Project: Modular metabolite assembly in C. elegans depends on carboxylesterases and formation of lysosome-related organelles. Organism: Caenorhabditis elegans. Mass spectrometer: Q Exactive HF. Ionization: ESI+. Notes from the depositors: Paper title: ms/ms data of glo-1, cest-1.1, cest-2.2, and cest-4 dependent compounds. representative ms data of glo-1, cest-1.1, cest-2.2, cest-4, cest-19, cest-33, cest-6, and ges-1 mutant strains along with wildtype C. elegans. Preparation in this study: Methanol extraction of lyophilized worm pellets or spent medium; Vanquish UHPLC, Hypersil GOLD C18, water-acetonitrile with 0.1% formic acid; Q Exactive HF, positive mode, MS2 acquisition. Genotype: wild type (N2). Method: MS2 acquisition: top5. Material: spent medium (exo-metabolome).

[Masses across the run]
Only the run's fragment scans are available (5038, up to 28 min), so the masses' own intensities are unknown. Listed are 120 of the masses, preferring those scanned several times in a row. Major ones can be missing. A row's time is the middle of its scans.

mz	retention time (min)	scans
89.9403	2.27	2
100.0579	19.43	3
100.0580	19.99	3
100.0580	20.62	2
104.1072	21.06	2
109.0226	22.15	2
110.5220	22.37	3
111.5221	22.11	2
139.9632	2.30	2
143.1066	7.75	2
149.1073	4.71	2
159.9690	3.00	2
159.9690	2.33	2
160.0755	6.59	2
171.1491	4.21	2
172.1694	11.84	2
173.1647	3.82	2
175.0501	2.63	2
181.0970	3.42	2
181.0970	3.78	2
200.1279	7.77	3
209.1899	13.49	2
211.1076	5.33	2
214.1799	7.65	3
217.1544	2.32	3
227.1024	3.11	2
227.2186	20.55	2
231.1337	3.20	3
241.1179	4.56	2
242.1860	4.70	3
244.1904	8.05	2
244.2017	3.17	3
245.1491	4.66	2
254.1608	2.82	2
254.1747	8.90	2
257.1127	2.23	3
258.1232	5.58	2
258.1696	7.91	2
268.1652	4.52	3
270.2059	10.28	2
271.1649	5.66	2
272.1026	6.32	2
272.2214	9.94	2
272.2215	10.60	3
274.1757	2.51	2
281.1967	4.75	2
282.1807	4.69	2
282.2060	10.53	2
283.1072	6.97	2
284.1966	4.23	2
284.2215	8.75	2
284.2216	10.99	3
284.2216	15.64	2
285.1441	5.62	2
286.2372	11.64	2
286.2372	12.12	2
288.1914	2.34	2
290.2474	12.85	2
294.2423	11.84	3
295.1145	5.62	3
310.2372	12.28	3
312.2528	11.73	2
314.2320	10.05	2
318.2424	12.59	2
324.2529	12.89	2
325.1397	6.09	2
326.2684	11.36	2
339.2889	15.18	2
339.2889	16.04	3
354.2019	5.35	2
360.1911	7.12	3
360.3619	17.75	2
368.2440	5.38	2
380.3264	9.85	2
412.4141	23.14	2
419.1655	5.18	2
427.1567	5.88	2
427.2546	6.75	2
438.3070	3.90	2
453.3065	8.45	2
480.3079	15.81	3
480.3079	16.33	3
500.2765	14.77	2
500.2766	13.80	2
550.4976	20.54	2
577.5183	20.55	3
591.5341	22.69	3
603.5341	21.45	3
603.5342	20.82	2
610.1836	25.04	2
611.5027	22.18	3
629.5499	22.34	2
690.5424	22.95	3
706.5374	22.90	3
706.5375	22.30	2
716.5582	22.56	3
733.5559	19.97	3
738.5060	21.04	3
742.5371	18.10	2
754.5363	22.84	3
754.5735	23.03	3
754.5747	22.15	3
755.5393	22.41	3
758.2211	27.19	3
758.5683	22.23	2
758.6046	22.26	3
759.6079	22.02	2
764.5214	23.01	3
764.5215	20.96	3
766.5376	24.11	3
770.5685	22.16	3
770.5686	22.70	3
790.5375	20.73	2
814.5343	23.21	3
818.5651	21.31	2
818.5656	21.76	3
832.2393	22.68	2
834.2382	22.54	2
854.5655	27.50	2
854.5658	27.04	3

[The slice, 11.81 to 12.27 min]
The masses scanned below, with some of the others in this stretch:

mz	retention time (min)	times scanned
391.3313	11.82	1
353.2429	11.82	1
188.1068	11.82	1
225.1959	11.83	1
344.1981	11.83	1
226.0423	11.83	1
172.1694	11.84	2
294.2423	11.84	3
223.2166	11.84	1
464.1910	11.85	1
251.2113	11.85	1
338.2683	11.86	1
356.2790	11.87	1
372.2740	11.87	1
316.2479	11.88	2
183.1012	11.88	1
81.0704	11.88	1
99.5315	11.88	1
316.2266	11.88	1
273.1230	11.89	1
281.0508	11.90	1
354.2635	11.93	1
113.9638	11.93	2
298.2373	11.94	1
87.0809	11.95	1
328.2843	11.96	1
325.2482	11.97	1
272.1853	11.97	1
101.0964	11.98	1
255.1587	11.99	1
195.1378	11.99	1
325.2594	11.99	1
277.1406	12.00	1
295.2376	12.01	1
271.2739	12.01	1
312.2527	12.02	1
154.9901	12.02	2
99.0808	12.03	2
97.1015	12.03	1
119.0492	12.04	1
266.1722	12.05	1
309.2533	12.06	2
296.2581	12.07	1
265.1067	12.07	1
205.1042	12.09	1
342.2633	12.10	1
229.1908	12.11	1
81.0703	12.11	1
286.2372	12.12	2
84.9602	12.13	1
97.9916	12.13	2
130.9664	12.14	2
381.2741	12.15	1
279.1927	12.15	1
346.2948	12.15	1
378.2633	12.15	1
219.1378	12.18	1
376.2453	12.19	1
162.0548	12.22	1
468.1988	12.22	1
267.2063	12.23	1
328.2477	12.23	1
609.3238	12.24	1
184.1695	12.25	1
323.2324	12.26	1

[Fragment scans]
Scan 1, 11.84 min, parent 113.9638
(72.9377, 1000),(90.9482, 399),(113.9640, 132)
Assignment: Reads as iron adduct ion (FeC2H4NO+). (p = 0.97)

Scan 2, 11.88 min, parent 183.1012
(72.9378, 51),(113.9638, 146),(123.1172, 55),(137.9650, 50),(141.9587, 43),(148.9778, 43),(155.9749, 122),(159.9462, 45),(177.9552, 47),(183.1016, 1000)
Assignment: Best ion formula, uncertain: C10H15O3+. The call may need more than this one scan.

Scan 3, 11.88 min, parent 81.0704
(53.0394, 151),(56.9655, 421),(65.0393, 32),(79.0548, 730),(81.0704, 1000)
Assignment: Mass differences fit C2H4 to 53.0394. Small ions: 79.0548 C6H7+. Formula: undetermined. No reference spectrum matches.

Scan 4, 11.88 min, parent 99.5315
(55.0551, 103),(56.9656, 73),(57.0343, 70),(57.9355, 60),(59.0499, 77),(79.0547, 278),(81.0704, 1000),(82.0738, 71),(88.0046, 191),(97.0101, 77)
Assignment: Formula: undetermined. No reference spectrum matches.

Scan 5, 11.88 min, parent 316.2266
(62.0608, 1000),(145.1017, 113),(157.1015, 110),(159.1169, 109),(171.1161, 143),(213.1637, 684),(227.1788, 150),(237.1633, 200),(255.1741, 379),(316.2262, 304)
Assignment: The ion is C20H30NO2+. (p = 0.99).
Fragment ions:
  62.0608 = C2H8NO+
  145.1017 = C11H13+
  157.1015 = C12H13+
  159.1169 = C12H15+
  213.1637 = C16H21+
  255.1741 = C18H23O+ (loss of C2H7NO)
  316.2262 = C20H30NO2+ precursor

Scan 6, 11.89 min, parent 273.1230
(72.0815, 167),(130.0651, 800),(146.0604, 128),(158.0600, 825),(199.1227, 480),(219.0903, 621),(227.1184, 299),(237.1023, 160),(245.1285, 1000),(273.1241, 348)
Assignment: Ion C15H17N2O3+, likely [M+H]+ of C15H16N2O3; structure open. (p = 0.79).
Fragment ions:
  72.0815 = C4H10N+
  130.0651 = C9H8N+
  146.0604 = C9H8NO+
  158.0600 = C10H8NO+
  199.1227 = C13H15N2+ (loss of C2H2O3)
  219.0903 = C12H13NO3+•
  227.1184 = C14H15N2O+ (loss of CH2O2)
  237.1023 = C15H13N2O+ (loss of 2 H2O)
  245.1285 = C14H17N2O2+ (loss of CO)
  273.1241 = C15H17N2O3+ precursor

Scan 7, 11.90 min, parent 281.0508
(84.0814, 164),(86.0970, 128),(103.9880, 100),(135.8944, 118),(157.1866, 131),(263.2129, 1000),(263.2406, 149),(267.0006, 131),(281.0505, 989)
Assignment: Formula: undetermined. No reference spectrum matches.

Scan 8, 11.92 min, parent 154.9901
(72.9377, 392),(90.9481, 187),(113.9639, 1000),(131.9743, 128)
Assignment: Likely inorganic or metal-containing ion. (p = 0.80)

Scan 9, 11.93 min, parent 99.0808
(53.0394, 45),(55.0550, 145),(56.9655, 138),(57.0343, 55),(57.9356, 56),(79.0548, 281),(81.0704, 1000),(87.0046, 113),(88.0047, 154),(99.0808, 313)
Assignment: Ion C6H11O+, likely [M+H]+ of C6H10O; structure open. (p = 0.79).
Fragment ions:
  53.0394 = C4H5+ (loss of C2H6O)
  55.0550 = C4H7+ (loss of C2H4O)
  57.0343 = C3H5O+ (loss of C3H6)
  81.0704 = C6H9+ (loss of H2O)
  99.0808 = C6H11O+ precursor
Chance of each structure for C6H10O [M+H]+:
  Cyclohexanone, O=C1CCCCC1, p=10%
  other, p=90%

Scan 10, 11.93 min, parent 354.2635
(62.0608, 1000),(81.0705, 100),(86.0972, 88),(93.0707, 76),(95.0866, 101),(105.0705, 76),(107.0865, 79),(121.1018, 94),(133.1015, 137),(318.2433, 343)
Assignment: The ion is C20H36NO4+. (p = 1.00).
Fragment ions:
  62.0608 = C2H8NO+
  81.0705 = C6H9+
  86.0972 = C5H12N+
  93.0707 = C7H9+
  95.0866 = C7H11+
  105.0705 = C8H9+
  107.0865 = C8H11+
  121.1018 = C9H13+
  133.1015 = C10H13+
  318.2433 = C20H32NO2+ (loss of 2 H2O)

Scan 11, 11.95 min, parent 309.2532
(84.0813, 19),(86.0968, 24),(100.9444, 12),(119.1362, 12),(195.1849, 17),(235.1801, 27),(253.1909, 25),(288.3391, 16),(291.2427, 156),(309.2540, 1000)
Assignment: The ion is C18H33N2O2+.

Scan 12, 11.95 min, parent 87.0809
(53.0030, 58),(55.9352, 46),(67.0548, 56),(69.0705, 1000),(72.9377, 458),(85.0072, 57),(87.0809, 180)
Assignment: The ion is C5H11O+. (p = 0.92).
Fragment ions:
  69.0705 = C5H9+ (loss of H2O)
  87.0809 = C5H11O+ precursor
Chance of each structure for C5H10O [M+H]+:
  Cyclopentanol, OC1CCCC1, p=18%
  2-methyl-3-buten-2-ol, C=CC(C)(C)O, p=5%
  2-Methyltetrahydrofuran, CC1CCCO1, p=5%
  3-Methyl-3-buten-2-ol, (R)-, C=C(C)C(C)O, p=3%
  other, p=69%

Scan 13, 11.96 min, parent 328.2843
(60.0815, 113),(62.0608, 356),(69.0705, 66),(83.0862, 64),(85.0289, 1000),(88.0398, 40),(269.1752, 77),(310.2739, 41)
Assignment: The ion is C19H38NO3+. (p = 0.99).
Fragment ions:
  60.0815 = C3H10N+
  62.0608 = C2H8NO+
  69.0705 = C5H9+
  83.0862 = C6H11+
  85.0289 = C4H5O2+
  88.0398 = C3H6NO2+

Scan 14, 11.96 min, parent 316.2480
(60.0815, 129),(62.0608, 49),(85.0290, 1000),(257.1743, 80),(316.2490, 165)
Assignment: Lipid CAR 10:0 (C17H33NO4, [M+H]+), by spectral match. Branching and the place of the chain on the backbone are not determined. (acylcarnitine).
Fragment ions:
  60.0815 = C3H10N+
  85.0290 = C4H5O2+
  316.2490 = C17H34NO4+ precursor

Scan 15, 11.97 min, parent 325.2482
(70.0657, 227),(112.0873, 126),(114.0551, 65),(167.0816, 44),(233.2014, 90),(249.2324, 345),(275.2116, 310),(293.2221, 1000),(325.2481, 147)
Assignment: The ion is C18H33N2O3+.

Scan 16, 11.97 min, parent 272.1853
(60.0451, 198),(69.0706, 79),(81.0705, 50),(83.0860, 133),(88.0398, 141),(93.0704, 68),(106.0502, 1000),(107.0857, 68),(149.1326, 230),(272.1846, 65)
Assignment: Ion C14H26NO4+, likely [M+H]+ of C14H25NO4; structure open. (p = 0.83). Class: Carboxylic acids and derivatives.
Fragment ions:
  60.0451 = C2H6NO+
  69.0706 = C5H9+
  81.0705 = C6H9+
  83.0860 = C6H11+
  88.0398 = C3H6NO2+
  93.0704 = C7H9+
  106.0502 = C3H8NO3+
  107.0857 = C8H11+
  149.1326 = C11H17+
  272.1846 = C14H26NO4+ precursor

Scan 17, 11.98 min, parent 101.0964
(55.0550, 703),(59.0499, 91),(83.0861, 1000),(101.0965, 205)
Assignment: Ion C6H13O+, likely [M+H]+ of C6H12O; structure open. (p = 0.89).
Fragment ions:
  55.0550 = C4H7+ (loss of C2H6O)
  59.0499 = C3H7O+ (loss of C3H6)
  83.0861 = C6H11+ (loss of H2O)
  101.0965 = C6H13O+ precursor
Chance of each structure for C6H12O [M+H]+:
  Ethyl isopropyl ketone, CCC(=O)C(C)C, p=12%
  Methyl isobutyl ketone, CC(=O)CC(C)C, p=3%
  other, p=85%

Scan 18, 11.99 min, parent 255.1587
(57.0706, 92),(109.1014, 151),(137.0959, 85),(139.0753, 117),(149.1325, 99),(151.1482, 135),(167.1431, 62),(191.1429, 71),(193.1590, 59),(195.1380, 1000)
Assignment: The ion is C14H23O4+. (p = 0.99).
Fragment ions:
  57.0706 = C4H9+
  109.1014 = C8H13+
  137.0959 = C9H13O+
  139.0753 = C8H11O2+
  149.1325 = C11H17+
  151.1482 = C11H19+
  167.1431 = C11H19O+ (loss of C3H4O3)
  191.1429 = C13H19O+ (loss of CH2O2 + H2O)
  193.1590 = C13H21O+ (loss of CH2O3)
  195.1380 = C12H19O2+ (loss of C2H4O2)

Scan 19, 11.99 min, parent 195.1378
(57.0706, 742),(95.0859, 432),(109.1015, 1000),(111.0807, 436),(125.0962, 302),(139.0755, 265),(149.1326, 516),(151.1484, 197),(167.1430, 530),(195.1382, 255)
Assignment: The ion is C12H19O2+. (p = 1.00).
Fragment ions:
  57.0706 = C4H9+
  95.0859 = C7H11+
  109.1015 = C8H13+ (loss of C4H6O2)
  111.0807 = C7H11O+ (loss of C5H8O)
  125.0962 = C8H13O+ (loss of C4H6O)
  139.0755 = C8H11O2+ (loss of C4H8)
  149.1326 = C11H17+ (loss of CH2O2)
  151.1484 = C11H19+ (loss of CO2)
  167.1430 = C11H19O+ (loss of CO)
  195.1382 = C12H19O2+ precursor

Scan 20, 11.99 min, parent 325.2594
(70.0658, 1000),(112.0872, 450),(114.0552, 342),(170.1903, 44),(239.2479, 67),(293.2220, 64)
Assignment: Ion C17H33N4O2+, likely [M+H]+ of C17H32N4O2; structure open. (p = 0.73).
Fragment ions:
  70.0658 = C4H8N+
  112.0872 = C5H10N3+
  114.0552 = C5H8NO2+
  170.1903 = C11H24N+

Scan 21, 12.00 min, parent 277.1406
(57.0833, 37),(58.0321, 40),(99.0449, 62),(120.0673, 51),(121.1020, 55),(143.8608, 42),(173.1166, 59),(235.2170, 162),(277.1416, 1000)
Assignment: The ion is C14H22NaO4+. Another ion of the same compound would help confirm this.

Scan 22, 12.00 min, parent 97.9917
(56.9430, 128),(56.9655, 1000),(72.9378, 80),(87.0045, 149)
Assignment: Likely inorganic or metal-containing ion. (p = 0.80)

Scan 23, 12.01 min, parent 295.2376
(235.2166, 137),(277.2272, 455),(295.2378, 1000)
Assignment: Ion C17H31N2O2+, likely [M+H]+ of C17H30N2O2; structure open.

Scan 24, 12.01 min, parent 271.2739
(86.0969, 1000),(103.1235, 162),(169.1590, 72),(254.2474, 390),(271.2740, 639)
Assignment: Ion C16H35N2O+, likely [M+H]+ of C16H34N2O; structure open. (p = 0.98). Class: Fatty Acyls.
Fragment ions:
  86.0969 = C5H12N+
  103.1235 = C5H15N2+
  169.1590 = C11H21O+
  271.2740 = C16H35N2O+ precursor
Chance of each structure for C16H34N2O [M+H]+:
  CCCCCCCCCCC(=O)NCCCCCN (in silico), p=13%
  other, p=87%

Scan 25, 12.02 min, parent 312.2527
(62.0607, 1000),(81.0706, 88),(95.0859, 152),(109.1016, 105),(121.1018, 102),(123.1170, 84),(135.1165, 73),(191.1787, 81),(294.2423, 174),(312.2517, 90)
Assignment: A weak lead: NAE 16:2;O, C18H33NO3, [M+H]+. (p = 0.59).
Fragment ions:
  62.0607 = C2H8NO+
  81.0706 = C6H9+
  95.0859 = C7H11+
  109.1016 = C8H13+
  121.1018 = C9H13+
  123.1170 = C9H15+
  135.1165 = C10H15+
  312.2517 = C18H34NO3+ precursor

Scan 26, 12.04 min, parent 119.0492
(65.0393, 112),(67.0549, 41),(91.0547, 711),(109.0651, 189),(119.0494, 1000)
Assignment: The ion is C8H7O+. (p = 1.00).
Fragment ions:
  65.0393 = C5H5+ (loss of C3H2O)
  91.0547 = C7H7+ (loss of CO)
  119.0494 = C8H7O+ precursor

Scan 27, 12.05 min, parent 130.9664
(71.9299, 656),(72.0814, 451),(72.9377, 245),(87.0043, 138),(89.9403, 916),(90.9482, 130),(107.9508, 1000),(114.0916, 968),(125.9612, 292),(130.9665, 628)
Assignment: Reads as iron adduct ion (FeC2H5NO2+). A better scan would help confirm this. (p = 0.95)

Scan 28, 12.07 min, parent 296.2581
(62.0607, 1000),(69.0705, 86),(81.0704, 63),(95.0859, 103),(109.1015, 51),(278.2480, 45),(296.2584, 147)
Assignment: Fragments are those of a N-acylethanolamine. Mass fits NAE 16:2, C18H33NO2, as [M+H]+.
Fragment ions:
  62.0607 = C2H8NO+
  69.0705 = C5H9+
  81.0704 = C6H9+
  95.0859 = C7H11+
  109.1015 = C8H13+
  278.2480 = C18H32NO+ (loss of H2O)
  296.2584 = C18H34NO2+ precursor

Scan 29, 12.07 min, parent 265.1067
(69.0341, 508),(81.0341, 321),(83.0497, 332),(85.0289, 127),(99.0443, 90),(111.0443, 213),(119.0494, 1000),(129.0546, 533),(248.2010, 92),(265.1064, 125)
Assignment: The ion is C14H17O5+. (p = 1.00). Class: Benzene and substituted derivatives.
Fragment ions:
  69.0341 = C4H5O+
  81.0341 = C5H5O+
  83.0497 = C5H7O+
  85.0289 = C4H5O2+
  99.0443 = C5H7O2+
  111.0443 = C6H7O2+
  119.0494 = C8H7O+
  129.0546 = C6H9O3+
  265.1064 = C14H17O5+ precursor

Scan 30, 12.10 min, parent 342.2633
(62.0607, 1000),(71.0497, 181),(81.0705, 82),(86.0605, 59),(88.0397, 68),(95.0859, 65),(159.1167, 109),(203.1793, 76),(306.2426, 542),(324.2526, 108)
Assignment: The ion is C19H36NO4+. (p = 0.99).
Fragment ions:
  62.0607 = C2H8NO+
  71.0497 = C4H7O+
  81.0705 = C6H9+
  86.0605 = C4H8NO+
  88.0397 = C3H6NO2+
  95.0859 = C7H11+
  159.1167 = C12H15+

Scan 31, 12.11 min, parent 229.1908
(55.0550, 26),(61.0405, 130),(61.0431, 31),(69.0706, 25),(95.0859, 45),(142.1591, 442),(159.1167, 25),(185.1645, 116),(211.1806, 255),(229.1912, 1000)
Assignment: Ion C12H25N2O2+, likely [M+H]+ of C12H24N2O2; structure open. (p = 0.73).
Fragment ions:
  55.0550 = C4H7+
  69.0706 = C5H9+
  95.0859 = C7H11+
  142.1591 = C9H20N+ (loss of C3H5NO2)
  185.1645 = C10H21N2O+ (loss of C2H4O)
  211.1806 = C12H23N2O+ (loss of H2O)
  229.1912 = C12H25N2O2+ precursor

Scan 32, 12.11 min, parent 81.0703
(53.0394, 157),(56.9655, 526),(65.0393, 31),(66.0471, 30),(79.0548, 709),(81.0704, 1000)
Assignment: Mass differences fit C2H4 to 53.0394. Small ions: 79.0548 C6H7+. Formula: undetermined. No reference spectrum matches.

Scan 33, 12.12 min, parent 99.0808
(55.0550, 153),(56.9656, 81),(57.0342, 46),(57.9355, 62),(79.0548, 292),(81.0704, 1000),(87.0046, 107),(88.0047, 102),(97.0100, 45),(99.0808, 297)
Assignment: Ion C6H11O+, likely [M+H]+ of C6H10O; structure open. (p = 0.79).
Fragment ions:
  55.0550 = C4H7+ (loss of C2H4O)
  57.0342 = C3H5O+ (loss of C3H6)
  81.0704 = C6H9+ (loss of H2O)
  99.0808 = C6H11O+ precursor
Chance of each structure for C6H10O [M+H]+:
  Cyclohexanone, O=C1CCCCC1, p=10%
  other, p=90%

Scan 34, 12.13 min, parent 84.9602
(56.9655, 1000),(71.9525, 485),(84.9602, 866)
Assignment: Likely inorganic or metal-containing ion. (p = 0.80)

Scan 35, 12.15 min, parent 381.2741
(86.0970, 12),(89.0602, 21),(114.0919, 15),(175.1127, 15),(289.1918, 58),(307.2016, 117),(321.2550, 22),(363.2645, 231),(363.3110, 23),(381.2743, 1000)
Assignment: Best ion formula, uncertain: C21H37N2O4+. (p = 0.80).
Fragment ions:
  86.0970 = C5H12N+
  114.0919 = C6H12NO+
  175.1127 = C12H15O+
  307.2016 = C17H27N2O3+ (loss of C4H10O)
  321.2550 = C19H33N2O2+ (loss of C2H4O2)
  363.2645 = C21H35N2O3+ (loss of H2O)
  381.2743 = C21H37N2O4+ precursor

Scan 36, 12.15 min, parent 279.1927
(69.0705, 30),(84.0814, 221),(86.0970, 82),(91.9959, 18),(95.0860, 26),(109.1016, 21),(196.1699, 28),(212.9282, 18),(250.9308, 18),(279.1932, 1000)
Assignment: Small ions: 109.1016 C8H13+, 95.0860 C7H11+, 86.0970 C5H12N+, 84.0814 C5H10N+, 69.0705 C5H9+. Formula: undetermined. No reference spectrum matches.

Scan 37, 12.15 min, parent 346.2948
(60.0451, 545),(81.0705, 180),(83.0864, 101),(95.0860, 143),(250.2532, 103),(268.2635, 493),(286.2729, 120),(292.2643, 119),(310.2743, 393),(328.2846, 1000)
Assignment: Ion C19H40NO4+, likely [M+H]+ of C19H39NO4; structure open. (p = 0.98).
Fragment ions:
  60.0451 = C2H6NO+
  81.0705 = C6H9+
  83.0864 = C6H11+
  95.0860 = C7H11+
  250.2532 = C17H32N+
  268.2635 = C17H34NO+ (loss of C2H6O3)
  292.2643 = C19H34NO+ (loss of 3 H2O)
  310.2743 = C19H36NO2+ (loss of 2 H2O)
  328.2846 = C19H38NO3+ (loss of H2O)

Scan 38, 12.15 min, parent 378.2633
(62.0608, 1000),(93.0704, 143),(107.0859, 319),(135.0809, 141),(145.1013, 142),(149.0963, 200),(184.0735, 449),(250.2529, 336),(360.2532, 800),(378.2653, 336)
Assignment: Mass differences fit H2O to 360.2532. Small ions: 149.0963 C10H13O+, 145.1013 C11H13+, 135.0809 C9H11O+, 107.0859 C8H11+, 93.0704 C7H9+. Formula: undetermined. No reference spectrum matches.

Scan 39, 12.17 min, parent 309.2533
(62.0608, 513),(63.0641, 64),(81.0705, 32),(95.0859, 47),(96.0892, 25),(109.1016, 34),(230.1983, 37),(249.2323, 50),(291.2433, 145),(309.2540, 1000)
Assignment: The ion is C18H33N2O2+. (p = 0.94).
Fragment ions:
  62.0608 = C2H8NO+
  81.0705 = C6H9+
  95.0859 = C7H11+
  109.1016 = C8H13+
  249.2323 = C16H29N2+ (loss of C2H4O2)
  291.2433 = C18H31N2O+ (loss of H2O)
  309.2540 = C18H33N2O2+ precursor

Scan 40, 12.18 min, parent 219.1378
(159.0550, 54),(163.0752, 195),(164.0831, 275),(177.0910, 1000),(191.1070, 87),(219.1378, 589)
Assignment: The ion is C14H19O2+. (p = 0.99).
Fragment ions:
  163.0752 = C10H11O2+ (loss of C4H8)
  164.0831 = C10H12O2+•
  177.0910 = C11H13O2+ (loss of C3H6)
  191.1070 = C12H15O2+ (loss of C2H4)
  219.1378 = C14H19O2+ precursor
Chance of each structure for C14H18O2 [M+H]+:
  2,2,7,7-tetramethyl-3,6-dihydrofuro[3,2-g][1]benzofuran, CC1(C)Cc2ccc3c(c2O1)OC(C)(C)C3, p=24%
  2,2-dimethyl-7-(2-methylprop-2-enoxy)-3H-1-benzofuran, C=C(C)COc1cccc2c1OC(C)(C)C2, p=17%
  other, p=59%

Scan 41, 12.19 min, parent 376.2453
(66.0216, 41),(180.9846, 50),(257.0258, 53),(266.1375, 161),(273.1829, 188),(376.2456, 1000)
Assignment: Best ion formula, uncertain: C20H35NNaO4+. (p = 0.81).
Fragment ions:
  266.1375 = C12H21NNaO4+
  273.1829 = C16H26NaO2+
  376.2456 = C20H35NNaO4+ precursor

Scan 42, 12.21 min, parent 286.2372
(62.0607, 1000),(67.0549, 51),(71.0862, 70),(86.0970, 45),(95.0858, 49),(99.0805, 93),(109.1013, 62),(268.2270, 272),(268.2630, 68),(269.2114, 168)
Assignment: Level 3: related to the [M+H]+ ion of N-lauroylethanolamine, CCCCCCCCCCCC(=O)NCCO, with +C2H2O (+42.0106 Da). So [M+H]+ of C16H31NO3. The formula is firmer than the structure.
Fragment ions:
  62.0607 = C2H8NO+
  67.0549 = C5H7+
  71.0862 = C5H11+
  95.0858 = C7H11+
  99.0805 = C6H11O+
  109.1013 = C8H13+
  268.2270 = C16H30NO2+ (loss of H2O)
  269.2114 = C16H29O3+ (loss of NH3)

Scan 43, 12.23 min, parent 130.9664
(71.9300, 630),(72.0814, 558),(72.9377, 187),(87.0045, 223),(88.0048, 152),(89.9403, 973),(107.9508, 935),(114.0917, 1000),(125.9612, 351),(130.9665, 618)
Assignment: Reads as iron adduct ion (FeC2H5NO2+). (p = 0.97)

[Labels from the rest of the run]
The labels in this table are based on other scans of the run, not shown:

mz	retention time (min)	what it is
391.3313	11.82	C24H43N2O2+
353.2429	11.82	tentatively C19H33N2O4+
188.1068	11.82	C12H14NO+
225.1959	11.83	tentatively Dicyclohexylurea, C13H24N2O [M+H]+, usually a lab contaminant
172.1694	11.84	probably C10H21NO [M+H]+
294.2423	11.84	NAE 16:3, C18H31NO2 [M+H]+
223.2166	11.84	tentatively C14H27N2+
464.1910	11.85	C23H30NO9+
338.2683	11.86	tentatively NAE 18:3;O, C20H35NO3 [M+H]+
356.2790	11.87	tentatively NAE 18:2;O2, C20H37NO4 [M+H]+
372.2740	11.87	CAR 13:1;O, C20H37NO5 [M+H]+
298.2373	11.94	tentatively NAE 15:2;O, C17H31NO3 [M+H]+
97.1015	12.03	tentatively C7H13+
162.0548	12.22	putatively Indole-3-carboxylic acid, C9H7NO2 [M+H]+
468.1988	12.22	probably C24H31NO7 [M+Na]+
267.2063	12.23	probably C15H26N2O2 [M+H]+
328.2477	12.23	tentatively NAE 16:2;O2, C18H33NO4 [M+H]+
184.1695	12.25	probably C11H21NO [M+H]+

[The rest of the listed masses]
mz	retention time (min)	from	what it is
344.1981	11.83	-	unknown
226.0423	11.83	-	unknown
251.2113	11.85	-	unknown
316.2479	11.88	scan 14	putatively CAR 10:0, C17H33NO4 [M+H]+
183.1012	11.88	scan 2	tentatively C10H15O3+
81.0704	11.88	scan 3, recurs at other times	unknown (perhaps background, or a peak's tail)
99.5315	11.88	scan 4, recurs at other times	unknown (perhaps background, or a peak's tail)
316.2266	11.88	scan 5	C20H30NO2+
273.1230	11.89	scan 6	probably C15H16N2O3 [M+H]+
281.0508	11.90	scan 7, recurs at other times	unknown (perhaps background, or a peak's tail)
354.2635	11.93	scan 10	C20H36NO4+
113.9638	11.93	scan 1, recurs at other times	probably an iron adduct ion (perhaps background, or a peak's tail)
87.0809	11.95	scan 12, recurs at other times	C5H11O+ (perhaps background, or a peak's tail)
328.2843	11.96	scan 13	C19H38NO3+
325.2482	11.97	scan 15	probably C18H33N2O3+
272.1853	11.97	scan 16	probably C14H25NO4 [M+H]+
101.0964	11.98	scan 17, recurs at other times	probably C6H12O [M+H]+ (perhaps background, or a peak's tail)
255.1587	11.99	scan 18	C14H23O4+
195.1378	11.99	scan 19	C12H19O2+
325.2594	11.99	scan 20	probably C17H32N4O2 [M+H]+
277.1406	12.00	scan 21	probably C14H22NaO4+
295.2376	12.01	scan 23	probably C17H30N2O2 [M+H]+
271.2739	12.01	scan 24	probably C16H34N2O [M+H]+
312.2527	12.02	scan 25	tentatively NAE 16:2;O, C18H33NO3 [M+H]+
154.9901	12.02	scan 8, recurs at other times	probably an inorganic or metal-containing ion (perhaps background, or a peak's tail)
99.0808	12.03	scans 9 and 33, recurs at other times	probably C6H10O [M+H]+ (perhaps background, or a peak's tail)
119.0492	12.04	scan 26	C8H7O+
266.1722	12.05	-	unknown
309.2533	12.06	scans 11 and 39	probably C18H33N2O2+
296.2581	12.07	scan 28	NAE 16:2, C18H33NO2 [M+H]+
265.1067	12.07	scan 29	C14H17O5+
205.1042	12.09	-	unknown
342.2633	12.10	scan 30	C19H36NO4+
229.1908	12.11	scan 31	probably C12H24N2O2 [M+H]+
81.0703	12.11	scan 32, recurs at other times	unknown (perhaps background, or a peak's tail)
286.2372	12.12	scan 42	probably C16H31NO3 [M+H]+
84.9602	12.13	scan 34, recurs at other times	probably an inorganic or metal-containing ion (perhaps background, or a peak's tail)
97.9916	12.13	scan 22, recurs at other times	probably an inorganic or metal-containing ion (perhaps background, or a peak's tail)
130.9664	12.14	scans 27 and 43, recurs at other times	probably an iron adduct ion (perhaps background, or a peak's tail)
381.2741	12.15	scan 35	tentatively C21H37N2O4+
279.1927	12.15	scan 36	unknown
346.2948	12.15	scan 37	probably C19H39NO4 [M+H]+
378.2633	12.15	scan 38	unknown
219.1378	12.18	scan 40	C14H19O2+
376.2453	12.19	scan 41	tentatively C20H35NNaO4+
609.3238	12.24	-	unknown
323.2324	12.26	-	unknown